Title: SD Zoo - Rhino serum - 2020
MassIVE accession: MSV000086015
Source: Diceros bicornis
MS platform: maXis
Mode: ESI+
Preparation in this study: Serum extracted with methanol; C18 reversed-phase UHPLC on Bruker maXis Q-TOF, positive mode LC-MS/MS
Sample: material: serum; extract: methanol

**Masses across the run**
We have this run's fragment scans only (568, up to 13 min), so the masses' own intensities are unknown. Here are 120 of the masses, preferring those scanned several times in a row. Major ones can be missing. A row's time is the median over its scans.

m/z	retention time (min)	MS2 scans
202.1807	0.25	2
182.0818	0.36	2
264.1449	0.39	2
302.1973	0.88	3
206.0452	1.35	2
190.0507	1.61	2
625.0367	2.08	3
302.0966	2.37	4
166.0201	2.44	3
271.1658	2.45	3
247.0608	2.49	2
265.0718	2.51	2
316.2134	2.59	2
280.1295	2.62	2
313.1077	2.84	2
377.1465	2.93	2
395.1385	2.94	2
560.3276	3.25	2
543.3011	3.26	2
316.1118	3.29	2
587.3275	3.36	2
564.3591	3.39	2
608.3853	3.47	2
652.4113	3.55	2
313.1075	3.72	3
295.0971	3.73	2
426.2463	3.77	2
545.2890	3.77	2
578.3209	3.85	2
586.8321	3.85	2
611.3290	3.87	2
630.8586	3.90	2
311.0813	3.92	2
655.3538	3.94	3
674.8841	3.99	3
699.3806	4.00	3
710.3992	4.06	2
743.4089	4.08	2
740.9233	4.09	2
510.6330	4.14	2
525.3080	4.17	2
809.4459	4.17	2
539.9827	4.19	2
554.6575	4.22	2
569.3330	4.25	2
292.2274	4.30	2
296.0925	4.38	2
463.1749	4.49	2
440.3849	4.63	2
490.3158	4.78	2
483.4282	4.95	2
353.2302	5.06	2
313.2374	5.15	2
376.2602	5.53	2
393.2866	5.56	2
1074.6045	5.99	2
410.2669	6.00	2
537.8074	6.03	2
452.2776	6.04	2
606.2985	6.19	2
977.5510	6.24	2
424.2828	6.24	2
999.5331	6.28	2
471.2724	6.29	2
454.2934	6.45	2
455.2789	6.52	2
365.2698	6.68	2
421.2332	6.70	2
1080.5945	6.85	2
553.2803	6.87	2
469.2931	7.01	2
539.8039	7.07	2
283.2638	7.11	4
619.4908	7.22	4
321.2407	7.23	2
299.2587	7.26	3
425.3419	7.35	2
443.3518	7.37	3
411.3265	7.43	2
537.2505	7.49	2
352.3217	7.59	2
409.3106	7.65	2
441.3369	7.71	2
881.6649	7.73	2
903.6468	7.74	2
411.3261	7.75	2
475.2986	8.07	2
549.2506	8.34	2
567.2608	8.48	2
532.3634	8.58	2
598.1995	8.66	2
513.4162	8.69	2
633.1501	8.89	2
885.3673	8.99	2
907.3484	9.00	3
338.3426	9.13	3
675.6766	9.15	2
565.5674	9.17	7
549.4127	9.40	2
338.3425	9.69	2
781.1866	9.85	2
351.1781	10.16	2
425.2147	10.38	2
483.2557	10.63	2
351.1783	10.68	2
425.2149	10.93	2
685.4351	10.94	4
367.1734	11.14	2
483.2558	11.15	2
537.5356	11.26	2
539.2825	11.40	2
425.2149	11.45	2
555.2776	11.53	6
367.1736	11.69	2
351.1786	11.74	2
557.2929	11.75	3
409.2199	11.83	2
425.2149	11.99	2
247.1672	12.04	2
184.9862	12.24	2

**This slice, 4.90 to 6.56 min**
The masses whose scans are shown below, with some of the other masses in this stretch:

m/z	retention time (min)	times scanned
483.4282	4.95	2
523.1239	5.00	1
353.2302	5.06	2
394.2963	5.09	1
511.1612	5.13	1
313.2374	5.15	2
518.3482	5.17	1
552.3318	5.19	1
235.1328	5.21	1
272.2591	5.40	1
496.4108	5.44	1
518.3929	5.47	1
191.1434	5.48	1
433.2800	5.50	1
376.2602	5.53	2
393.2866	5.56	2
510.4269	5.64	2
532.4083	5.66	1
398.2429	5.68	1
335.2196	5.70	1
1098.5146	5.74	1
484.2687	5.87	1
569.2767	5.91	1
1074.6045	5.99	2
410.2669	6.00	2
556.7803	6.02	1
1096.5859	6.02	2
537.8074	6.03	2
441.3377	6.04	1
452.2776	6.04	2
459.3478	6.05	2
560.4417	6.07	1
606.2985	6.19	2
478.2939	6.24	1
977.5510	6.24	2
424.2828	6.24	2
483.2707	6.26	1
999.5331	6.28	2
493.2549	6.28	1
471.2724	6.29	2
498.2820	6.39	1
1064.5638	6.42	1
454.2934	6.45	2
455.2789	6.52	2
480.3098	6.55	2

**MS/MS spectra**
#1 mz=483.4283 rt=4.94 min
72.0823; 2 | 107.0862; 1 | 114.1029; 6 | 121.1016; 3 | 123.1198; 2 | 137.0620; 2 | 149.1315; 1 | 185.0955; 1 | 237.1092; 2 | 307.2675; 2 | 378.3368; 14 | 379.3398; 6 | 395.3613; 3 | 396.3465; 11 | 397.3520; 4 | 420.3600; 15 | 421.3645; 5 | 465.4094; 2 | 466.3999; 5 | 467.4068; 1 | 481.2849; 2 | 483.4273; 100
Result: Ranked ion formulas (unconfirmed): C27H55N4O3+ 0.77. Top candidate: [M+H]+ of C27H54N4O3. Under C27H55N4O3+: assigned product ions: 420.3600 C25H46N3O2+, 121.1016 C9H13+, 114.1029 C5H12N3+, 107.0862 C8H11+. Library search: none.

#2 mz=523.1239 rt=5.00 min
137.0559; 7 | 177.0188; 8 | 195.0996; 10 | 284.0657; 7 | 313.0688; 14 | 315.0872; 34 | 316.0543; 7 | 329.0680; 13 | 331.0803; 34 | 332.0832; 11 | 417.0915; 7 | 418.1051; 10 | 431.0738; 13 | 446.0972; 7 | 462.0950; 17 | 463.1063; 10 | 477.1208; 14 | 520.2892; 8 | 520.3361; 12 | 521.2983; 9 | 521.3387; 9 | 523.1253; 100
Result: Neutral losses: CH2O2 to 477.1208, C2H4O2 to 463.1063. Ranked ion formulas (unconfirmed): C19H27N2O13S+ 0.20. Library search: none.

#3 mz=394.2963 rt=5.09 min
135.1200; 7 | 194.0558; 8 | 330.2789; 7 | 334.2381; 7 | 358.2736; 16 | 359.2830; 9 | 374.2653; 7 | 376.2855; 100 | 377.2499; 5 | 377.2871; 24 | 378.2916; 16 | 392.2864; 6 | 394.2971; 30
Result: The ion is C23H40NO4+. This scan alone may not settle the call.
Peak formulas, by exact mass:
- m/z 334.2381 C20H32NO3+ (loss of C3H8O)
- m/z 376.2855 C23H38NO3+ (loss of H2O)
- m/z 394.2971 precursor

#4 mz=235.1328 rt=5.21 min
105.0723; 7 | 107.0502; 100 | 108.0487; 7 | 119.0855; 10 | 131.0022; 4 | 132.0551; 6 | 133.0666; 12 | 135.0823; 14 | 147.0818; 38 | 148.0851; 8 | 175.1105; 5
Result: The ion is C14H19O3+. This scan alone may not settle the call.
Peak formulas, by exact mass:
- m/z 107.0502 C7H7O+ (loss of C7H12O2)
- m/z 119.0855 C9H11+ (loss of C5H8O3)
- m/z 147.0818 C10H11O+ (loss of C4H8O2)

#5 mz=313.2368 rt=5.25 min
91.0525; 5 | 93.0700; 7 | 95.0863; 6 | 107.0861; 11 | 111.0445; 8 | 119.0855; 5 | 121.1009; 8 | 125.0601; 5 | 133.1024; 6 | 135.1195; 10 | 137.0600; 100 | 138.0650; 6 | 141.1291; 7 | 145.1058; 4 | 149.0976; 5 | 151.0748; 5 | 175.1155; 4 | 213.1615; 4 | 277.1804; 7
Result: Tentative composition C18H33O4+.
Peak formulas, by exact mass:
- m/z 93.0700 C7H9+
- m/z 95.0863 C7H11+
- m/z 107.0861 C8H11+
- m/z 111.0445 C6H7O2+
- m/z 119.0855 C9H11+
- m/z 121.1009 C9H13+ (loss of C9H20O4)
- m/z 125.0601 C7H9O2+ (loss of C11H24O2)
- m/z 133.1024 C10H13+
- m/z 137.0600 C8H9O2+
- m/z 141.1291 C9H17O+ (loss of C9H16O3)
- m/z 149.0976 C10H13O+

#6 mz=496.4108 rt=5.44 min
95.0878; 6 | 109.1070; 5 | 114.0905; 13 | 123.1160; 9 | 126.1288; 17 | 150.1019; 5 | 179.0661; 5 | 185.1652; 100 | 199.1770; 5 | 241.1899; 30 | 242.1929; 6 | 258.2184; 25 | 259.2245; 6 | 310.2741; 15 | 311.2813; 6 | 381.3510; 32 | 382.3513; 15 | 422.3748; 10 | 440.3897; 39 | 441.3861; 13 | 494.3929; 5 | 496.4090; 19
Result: Low-mass fragments fit 126.1288 C8H16N+. Ranked ion formulas (unconfirmed): C28H54N3O4+ 0.26. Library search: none.

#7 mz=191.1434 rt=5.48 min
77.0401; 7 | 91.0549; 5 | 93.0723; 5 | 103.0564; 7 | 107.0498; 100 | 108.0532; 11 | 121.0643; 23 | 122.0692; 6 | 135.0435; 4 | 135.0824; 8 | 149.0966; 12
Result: Tentative composition C13H19O+. The call may need more than this one scan.
Peak formulas, by exact mass:
- m/z 91.0549 C7H7+ (loss of C6H12O)
- m/z 107.0498 C7H7O+ (loss of C6H12)
- m/z 149.0966 C10H13O+ (loss of C3H6)

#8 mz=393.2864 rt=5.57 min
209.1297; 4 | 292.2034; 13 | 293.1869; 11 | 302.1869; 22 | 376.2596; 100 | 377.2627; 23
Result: Tentatively CC(C)(C)C(=O)Nc1cc(NC(=O)C(C)(C)C)cc(NC(=O)C(C)(C)C)c1 (C21H33N3O3, [M+NH4]+).
Candidates for C21H33N3O3 [M+NH4]+, with the chance of each:
- CC(C)(C)C(=O)Nc1cc(NC(=O)C(C)(C)C)cc(NC(=O)C(C)(C)C)c1: 0.67
- N-[3,5-bis(2-methylbutanoylamino)phenyl]-2-methylbutanamide, CCC(C)C(=O)Nc1cc(NC(=O)C(C)CC)cc(NC(=O)C(C)CC)c1: 0.05
- other: 0.28
Peak formulas, by exact mass:
- m/z 209.1297 C11H17N2O2+ (loss of C10H20N2O)
- m/z 292.2034 C16H26N3O2+ (loss of C5H11NO)
- m/z 293.1869 C16H25N2O3+ (loss of C5H12N2)
- m/z 376.2596 C21H34N3O3+ (loss of NH3)

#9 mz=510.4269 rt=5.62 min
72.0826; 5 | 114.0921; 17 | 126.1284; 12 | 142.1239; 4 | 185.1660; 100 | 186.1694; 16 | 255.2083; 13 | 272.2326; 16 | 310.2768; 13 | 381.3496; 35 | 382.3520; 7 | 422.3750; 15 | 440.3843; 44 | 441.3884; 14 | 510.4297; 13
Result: Low-mass fragments fit 126.1284 C8H16N+, 114.0921 C6H12NO+. No confident formula. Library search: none.

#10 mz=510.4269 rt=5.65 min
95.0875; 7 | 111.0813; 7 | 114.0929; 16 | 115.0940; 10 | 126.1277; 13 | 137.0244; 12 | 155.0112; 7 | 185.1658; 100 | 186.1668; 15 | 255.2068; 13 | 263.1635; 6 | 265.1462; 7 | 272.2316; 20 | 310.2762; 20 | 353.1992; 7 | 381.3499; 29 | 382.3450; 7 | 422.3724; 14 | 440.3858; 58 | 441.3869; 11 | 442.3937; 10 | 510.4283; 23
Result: Low-mass fragments fit 126.1277 C8H16N+, 114.0929 C6H12NO+, 111.0813 C7H11O+. Ranked ion formulas (unconfirmed): C29H56N3O4+ 0.34. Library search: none.

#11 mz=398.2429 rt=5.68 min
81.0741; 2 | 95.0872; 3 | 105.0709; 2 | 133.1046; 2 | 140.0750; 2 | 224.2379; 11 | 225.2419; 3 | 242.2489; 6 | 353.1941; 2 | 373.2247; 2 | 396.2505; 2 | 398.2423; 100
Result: Tentative composition C21H33N3NaO3+. This ion alone may not settle the call.

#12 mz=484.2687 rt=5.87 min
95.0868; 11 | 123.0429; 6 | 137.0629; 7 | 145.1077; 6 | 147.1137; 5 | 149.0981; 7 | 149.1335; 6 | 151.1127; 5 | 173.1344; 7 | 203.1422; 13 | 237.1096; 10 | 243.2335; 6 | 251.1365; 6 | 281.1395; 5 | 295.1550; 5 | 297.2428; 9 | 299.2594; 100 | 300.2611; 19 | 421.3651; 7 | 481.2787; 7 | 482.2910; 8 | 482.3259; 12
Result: Tentative composition C21H43NO9P+. This scan alone may not settle the call.
Peak formulas, by exact mass:
- m/z 95.0868 C7H11+
- m/z 149.1335 C11H17+
- m/z 151.1127 C10H15O+
- m/z 243.2335 C15H31O2+
- m/z 297.2428 C18H33O3+ (loss of C3H10NO6P)
- m/z 299.2594 C18H35O3+ (loss of C3H8NO6P)

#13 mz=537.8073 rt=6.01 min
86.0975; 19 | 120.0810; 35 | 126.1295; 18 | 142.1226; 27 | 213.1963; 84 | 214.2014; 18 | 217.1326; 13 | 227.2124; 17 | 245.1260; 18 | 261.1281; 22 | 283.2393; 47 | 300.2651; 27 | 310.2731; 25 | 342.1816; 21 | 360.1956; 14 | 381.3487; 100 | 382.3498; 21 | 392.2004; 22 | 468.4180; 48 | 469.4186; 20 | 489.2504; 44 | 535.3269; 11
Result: Low-mass fragments fit 120.0810 C8H10N+, 86.0975 C5H12N+. Often a marker: 120.0810 (phenylalanine immonium), 86.0975 (leucine or isoleucine immonium); isomers are possible. No confident formula. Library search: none.

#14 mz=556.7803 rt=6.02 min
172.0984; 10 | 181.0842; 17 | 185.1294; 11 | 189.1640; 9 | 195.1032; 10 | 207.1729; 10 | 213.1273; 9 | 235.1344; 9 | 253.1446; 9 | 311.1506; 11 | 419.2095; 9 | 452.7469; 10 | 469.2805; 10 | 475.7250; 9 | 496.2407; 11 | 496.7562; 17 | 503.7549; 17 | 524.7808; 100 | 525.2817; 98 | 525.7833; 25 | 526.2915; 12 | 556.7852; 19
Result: Low-mass fragments fit 172.0984 C8H14NO3+. No confident formula. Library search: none.

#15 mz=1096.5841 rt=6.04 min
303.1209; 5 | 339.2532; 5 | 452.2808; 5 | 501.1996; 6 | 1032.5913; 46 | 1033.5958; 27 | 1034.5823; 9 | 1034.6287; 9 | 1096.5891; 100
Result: Ion C56H83N9NaO10S+, likely [M+Na]+ of C56H83N9O10S; structure open. This ion alone may not settle the call.
Peak formulas, by exact mass:
- m/z 1034.6287 C56H83N8NaO9+•
- m/z 1096.5891 precursor

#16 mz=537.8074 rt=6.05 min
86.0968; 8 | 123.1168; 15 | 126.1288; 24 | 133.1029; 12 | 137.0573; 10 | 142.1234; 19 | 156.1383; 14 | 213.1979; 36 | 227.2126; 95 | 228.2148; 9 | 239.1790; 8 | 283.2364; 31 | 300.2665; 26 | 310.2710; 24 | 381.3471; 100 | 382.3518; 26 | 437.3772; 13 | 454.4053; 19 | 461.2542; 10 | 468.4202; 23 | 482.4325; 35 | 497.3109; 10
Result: Low-mass fragments fit 126.1288 C8H16N+, 123.1168 C9H15+, 86.0968 C5H12N+. No confident formula. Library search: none.

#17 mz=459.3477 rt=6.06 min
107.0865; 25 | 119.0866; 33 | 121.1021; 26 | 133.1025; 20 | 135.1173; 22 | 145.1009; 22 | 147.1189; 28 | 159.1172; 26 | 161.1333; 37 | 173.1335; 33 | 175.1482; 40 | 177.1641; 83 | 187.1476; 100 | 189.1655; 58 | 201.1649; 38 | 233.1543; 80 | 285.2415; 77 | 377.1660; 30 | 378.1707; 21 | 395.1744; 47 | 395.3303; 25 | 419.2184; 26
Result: Ion C29H47O4+, likely [M+H]+ of C29H46O4; structure open.
Peak formulas, by exact mass:
- m/z 107.0865 C8H11+
- m/z 119.0866 C9H11+
- m/z 121.1021 C9H13+
- m/z 133.1025 C10H13+
- m/z 135.1173 C10H15+
- m/z 159.1172 C12H15+
- m/z 161.1333 C12H17+
- m/z 173.1335 C13H17+
- m/z 175.1482 C13H19+
- m/z 177.1641 C13H21+
- m/z 189.1655 C14H21+
- m/z 201.1649 C15H21+
- m/z 233.1543 C15H21O2+

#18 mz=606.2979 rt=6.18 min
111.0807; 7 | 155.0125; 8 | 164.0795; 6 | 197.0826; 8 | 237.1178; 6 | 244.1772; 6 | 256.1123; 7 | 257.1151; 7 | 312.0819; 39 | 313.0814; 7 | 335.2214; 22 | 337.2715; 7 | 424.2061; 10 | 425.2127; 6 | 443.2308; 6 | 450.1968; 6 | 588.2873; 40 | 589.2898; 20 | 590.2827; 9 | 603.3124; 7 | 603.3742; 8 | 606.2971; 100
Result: Tentative composition C37H40N3O5+.
Peak formulas, by exact mass:
- m/z 111.0807 C7H11O+
- m/z 197.0826 C10H13O4+
- m/z 256.1123 C19H14N+
- m/z 257.1151 C11H17N2O5+
- m/z 335.2214 C18H29N3O3+•
- m/z 425.2127 C29H29O3+ (loss of C8H11N3O2)
- m/z 450.1968 C29H26N2O3+•
- m/z 588.2873 C37H38N3O4+ (loss of H2O)
- m/z 590.2827 C37H38N2O5+•
- m/z 606.2971 precursor

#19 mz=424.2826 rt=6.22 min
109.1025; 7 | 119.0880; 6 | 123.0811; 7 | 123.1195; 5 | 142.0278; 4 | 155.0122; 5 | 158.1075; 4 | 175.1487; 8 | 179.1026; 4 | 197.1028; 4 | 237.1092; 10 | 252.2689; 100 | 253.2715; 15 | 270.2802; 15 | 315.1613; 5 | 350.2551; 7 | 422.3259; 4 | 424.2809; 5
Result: Probably LPE O-15:1, C20H42NO6P, as [M+H]+.
Peak formulas, by exact mass:
- m/z 109.1025 C8H13+
- m/z 123.0811 C8H11O+
- m/z 142.0278 C2H9NO4P+
- m/z 175.1487 C13H19+
- m/z 252.2689 C17H34N+ (loss of C3H9O6P)
- m/z 270.2802 C17H36NO+ (loss of C3H7O5P)
- m/z 424.2809 precursor

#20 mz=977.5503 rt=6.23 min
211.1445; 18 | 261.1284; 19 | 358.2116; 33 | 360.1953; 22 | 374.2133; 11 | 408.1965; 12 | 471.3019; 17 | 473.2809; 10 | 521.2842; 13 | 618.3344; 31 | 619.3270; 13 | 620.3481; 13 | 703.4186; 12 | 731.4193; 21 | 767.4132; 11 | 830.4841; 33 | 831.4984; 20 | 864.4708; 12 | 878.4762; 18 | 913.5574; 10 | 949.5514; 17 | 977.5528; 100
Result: [M+H]+ of C51H76N8O9S; a weak lead is Cyclolinopeptide E, CCC(C)C1NC(=O)C(Cc2ccccc2)NC(=O)C(C(C)CC)NC(=O)C2CCCN2C(=O)C(Cc2ccccc2)NC(=O)C(C(C)C)NC(=O)C(C(C)CC)NC(=O)C(CC[S+](C)[O-])NC1=O or something close to it. Likely class: Carboxylic acids and derivatives.
Peak formulas, by exact mass:
- m/z 211.1445 C11H19N2O2+
- m/z 864.4708 C45H66N7O8S+ (loss of C6H11NO)
- m/z 878.4762 C47H68N5O9S+ (loss of C4H9N3)
- m/z 913.5574 C50H73N8O8+ (loss of CH4OS)
- m/z 977.5528 precursor

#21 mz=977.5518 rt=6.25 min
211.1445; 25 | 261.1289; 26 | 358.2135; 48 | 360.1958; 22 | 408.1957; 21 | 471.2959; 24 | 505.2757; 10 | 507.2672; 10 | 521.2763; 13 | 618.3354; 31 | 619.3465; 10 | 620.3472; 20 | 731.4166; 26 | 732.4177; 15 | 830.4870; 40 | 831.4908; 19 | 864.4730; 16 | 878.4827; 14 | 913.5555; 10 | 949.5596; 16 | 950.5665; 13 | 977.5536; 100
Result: [M+H]+ of C51H76N8O9S; a weak lead is Cyclolinopeptide E, CCC(C)C1NC(=O)C(Cc2ccccc2)NC(=O)C(C(C)CC)NC(=O)C2CCCN2C(=O)C(Cc2ccccc2)NC(=O)C(C(C)C)NC(=O)C(C(C)CC)NC(=O)C(CC[S+](C)[O-])NC1=O or something close to it.
Peak formulas, by exact mass:
- m/z 211.1445 C11H19N2O2+
- m/z 949.5596 C50H77N8O8S+ (loss of CO)
- m/z 977.5536 precursor

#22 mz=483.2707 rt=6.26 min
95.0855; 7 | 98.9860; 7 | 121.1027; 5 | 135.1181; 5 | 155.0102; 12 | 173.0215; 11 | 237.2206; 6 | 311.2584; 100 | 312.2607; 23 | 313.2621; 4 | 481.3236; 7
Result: Tentatively the lipid LPG 16:1 (C22H43O9P, [M+H]+).
Peak formulas, by exact mass:
- m/z 95.0855 C7H11+
- m/z 121.1027 C9H13+
- m/z 135.1181 C10H15+
- m/z 173.0215 C3H10O6P+
- m/z 311.2584 C19H35O3+ (loss of C3H9O6P)

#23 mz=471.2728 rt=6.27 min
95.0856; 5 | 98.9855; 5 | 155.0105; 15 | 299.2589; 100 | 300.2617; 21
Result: [M+H]+ of LPG 15:0, C21H43O9P.
Peak formulas, by exact mass:
- m/z 95.0856 C7H11+
- m/z 98.9855 H4O4P+
- m/z 155.0105 C3H8O5P+
- m/z 299.2589 C18H35O3+ (loss of C3H9O6P)

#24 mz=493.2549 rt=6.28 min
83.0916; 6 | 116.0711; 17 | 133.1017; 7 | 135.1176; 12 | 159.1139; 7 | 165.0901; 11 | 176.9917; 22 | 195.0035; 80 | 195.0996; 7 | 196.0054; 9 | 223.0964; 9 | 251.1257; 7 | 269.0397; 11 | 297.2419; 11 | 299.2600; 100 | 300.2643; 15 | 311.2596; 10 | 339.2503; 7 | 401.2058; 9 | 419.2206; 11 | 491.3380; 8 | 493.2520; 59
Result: Comes out with scan 23, and together they fit one molecule, C21H43O9P, as [M+H]+ there and [M+Na]+ here. Going by this scan only: Low-mass fragments fit 159.1139 C7H15N2O2+, 135.1176 C10H15+, 133.1017 C10H13+, 116.0711 C5H10NO2+. No confident formula. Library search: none.

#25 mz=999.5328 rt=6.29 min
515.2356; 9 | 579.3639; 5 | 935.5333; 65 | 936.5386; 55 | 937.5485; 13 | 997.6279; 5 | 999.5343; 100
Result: Elutes with scan 20, and the two masses fit one molecule, C51H76N8O9S, as [M+H]+ there and [M+Na]+ here. That would make the ion C51H76N8NaO9S+.
Candidates for C51H76N8O9S [M+Na]+, with the chance of each:
- CCC(C)C1N=C(O)C(Cc2ccccc2)N=C(O)C(CC(C)C)N=C(O)C2CCCN2C(=O)C(Cc2ccccc2)N=C(O)C(C(C)C)N=C(O)C(CC(C)C)N=C(O)C(CC[S+](C)[O-])N=C1O: 0.43
- Cyclolinopeptide E, CCC(C)C1NC(=O)C(Cc2ccccc2)NC(=O)C(C(C)CC)NC(=O)C2CCCN2C(=O)C(Cc2ccccc2)NC(=O)C(C(C)C)NC(=O)C(C(C)CC)NC(=O)C(CC[S+](C)[O-])NC1=O: 0.10
- other: 0.47
Peak formulas, by exact mass:
- m/z 937.5485 C51H74N6NaO9+ (loss of H2N2S)
- m/z 999.5343 precursor

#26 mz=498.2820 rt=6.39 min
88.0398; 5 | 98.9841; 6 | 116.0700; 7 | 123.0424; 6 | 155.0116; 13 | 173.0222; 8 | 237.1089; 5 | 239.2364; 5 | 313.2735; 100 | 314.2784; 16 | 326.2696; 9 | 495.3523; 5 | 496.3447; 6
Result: Tentative composition C22H45NO9P+. This scan alone may not settle the call.

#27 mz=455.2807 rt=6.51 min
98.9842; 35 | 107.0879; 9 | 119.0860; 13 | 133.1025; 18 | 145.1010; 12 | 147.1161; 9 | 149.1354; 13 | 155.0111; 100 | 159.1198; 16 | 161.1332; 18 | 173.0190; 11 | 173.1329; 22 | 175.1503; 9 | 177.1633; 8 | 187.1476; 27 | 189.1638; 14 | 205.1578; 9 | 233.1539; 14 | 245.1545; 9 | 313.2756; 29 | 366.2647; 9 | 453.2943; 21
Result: Tentative composition C28H39O5+. Much of the strong signal is not assigned to this ion.

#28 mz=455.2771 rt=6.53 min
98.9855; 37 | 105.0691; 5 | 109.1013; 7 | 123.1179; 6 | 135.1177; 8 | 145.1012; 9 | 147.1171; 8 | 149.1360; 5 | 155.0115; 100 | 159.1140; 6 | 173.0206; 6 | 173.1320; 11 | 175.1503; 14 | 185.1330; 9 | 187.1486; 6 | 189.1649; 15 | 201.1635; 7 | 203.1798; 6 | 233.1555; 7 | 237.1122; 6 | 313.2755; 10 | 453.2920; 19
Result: Tentatively the lipid LPG O-15:1 (C21H43O8P, [M+H]+). This scan alone may not settle the call.
Peak formulas, by exact mass:
- m/z 98.9855 H4O4P+
- m/z 109.1013 C8H13+
- m/z 123.1179 C9H15+
- m/z 135.1177 C10H15+
- m/z 145.1012 C11H13+
- m/z 147.1171 C11H15+
- m/z 155.0115 C3H8O5P+
- m/z 185.1330 C14H17+
- m/z 187.1486 C14H19+
- m/z 189.1649 C14H21+
- m/z 203.1798 C15H23+
- m/z 233.1555 C15H21O2+
- m/z 237.1122 C13H17O4+
- m/z 313.2755 C19H37O3+ (loss of C2H7O5P)

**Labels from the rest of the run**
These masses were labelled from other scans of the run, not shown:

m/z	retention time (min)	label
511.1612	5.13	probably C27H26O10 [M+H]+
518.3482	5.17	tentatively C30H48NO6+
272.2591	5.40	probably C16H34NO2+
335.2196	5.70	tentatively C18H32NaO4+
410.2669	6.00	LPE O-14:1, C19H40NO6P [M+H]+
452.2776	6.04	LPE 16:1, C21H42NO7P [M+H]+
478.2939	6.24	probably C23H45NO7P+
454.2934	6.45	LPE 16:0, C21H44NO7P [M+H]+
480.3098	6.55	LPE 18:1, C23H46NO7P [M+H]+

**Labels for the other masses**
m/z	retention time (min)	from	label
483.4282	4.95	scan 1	no label
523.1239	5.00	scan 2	no label
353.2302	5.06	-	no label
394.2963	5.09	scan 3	probably C23H40NO4+
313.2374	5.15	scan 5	tentatively C18H33O4+
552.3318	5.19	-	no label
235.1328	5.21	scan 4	probably C14H19O3+
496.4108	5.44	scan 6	no label
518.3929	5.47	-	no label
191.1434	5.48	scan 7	tentatively C13H19O+
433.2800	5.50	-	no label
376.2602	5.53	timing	probably [M+H]+ of the molecule that gives 393.2866 (C21H33N3O3), usually a lab contaminant
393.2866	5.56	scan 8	tentatively CC(C)(C)C(=O)Nc1cc(NC(=O)C(C)(C)C)cc(NC(=O)C(C)(C)C)c1, C21H33N3O3 [M+NH4]+, usually a lab contaminant
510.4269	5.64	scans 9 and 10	no label
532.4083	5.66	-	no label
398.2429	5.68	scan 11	tentatively C21H33N3NaO3+
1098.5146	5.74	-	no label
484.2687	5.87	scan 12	tentatively C21H43NO9P+
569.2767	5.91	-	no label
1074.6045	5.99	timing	probably [M+H]+ of the molecule that gives 1096.5859 (C56H83N9O10S)
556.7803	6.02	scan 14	no label
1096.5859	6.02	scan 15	probably C56H83N9O10S [M+Na]+
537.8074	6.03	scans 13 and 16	no label
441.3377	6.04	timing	probably [M+H-H2O]+ of the molecule that gives 459.3478 (C29H46O4)
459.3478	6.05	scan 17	probably C29H46O4 [M+H]+
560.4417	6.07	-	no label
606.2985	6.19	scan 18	tentatively C37H40N3O5+
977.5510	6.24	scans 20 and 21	tentatively Cyclolinopeptide E or an isomer, C51H76N8O9S [M+H]+
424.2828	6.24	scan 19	likely LPE O-15:1, C20H42NO6P [M+H]+
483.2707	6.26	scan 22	tentatively LPG 16:1, C22H43O9P [M+H]+
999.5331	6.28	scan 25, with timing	probably [M+Na]+ of the molecule that gives 977.5510 (tentatively Cyclolinopeptide E or an isomer)
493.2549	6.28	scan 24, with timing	probably [M+Na]+ of the molecule that gives 471.2724 (LPG 15:0)
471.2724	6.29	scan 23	LPG 15:0, C21H43O9P [M+H]+
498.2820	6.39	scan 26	tentatively C22H45NO9P+
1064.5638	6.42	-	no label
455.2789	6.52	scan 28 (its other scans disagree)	tentatively LPG O-15:1, C21H43O8P [M+H]+

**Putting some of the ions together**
- At 5.56 min, 2 masses probably come from one molecule, tentatively CC(C)(C)C(=O)Nc1cc(NC(=O)C(C)(C)C)cc(NC(=O)C(C)(C)C)c1 (C21H33N3O3), usually a lab contaminant: 393.2866 [M+NH4]+ and 376.2602 [M+H]+.
- At 6.02 min, 2 masses probably come from one molecule, C56H83N9O10S: 1096.5859 [M+Na]+ and 1074.6045 [M+H]+.
- At 6.05 min, 2 masses probably come from one molecule, C29H46O4: 459.3478 [M+H]+ and 441.3377 [M+H-H2O]+.
- At 6.24 min, 2 masses probably come from one molecule, tentatively Cyclolinopeptide E or an isomer (C51H76N8O9S): 977.5510 [M+H]+ and 999.5331 [M+Na]+.
- At 6.29 min, 2 masses probably come from one molecule, LPG 15:0 (C21H43O9P): 471.2724 [M+H]+ and 493.2549 [M+Na]+.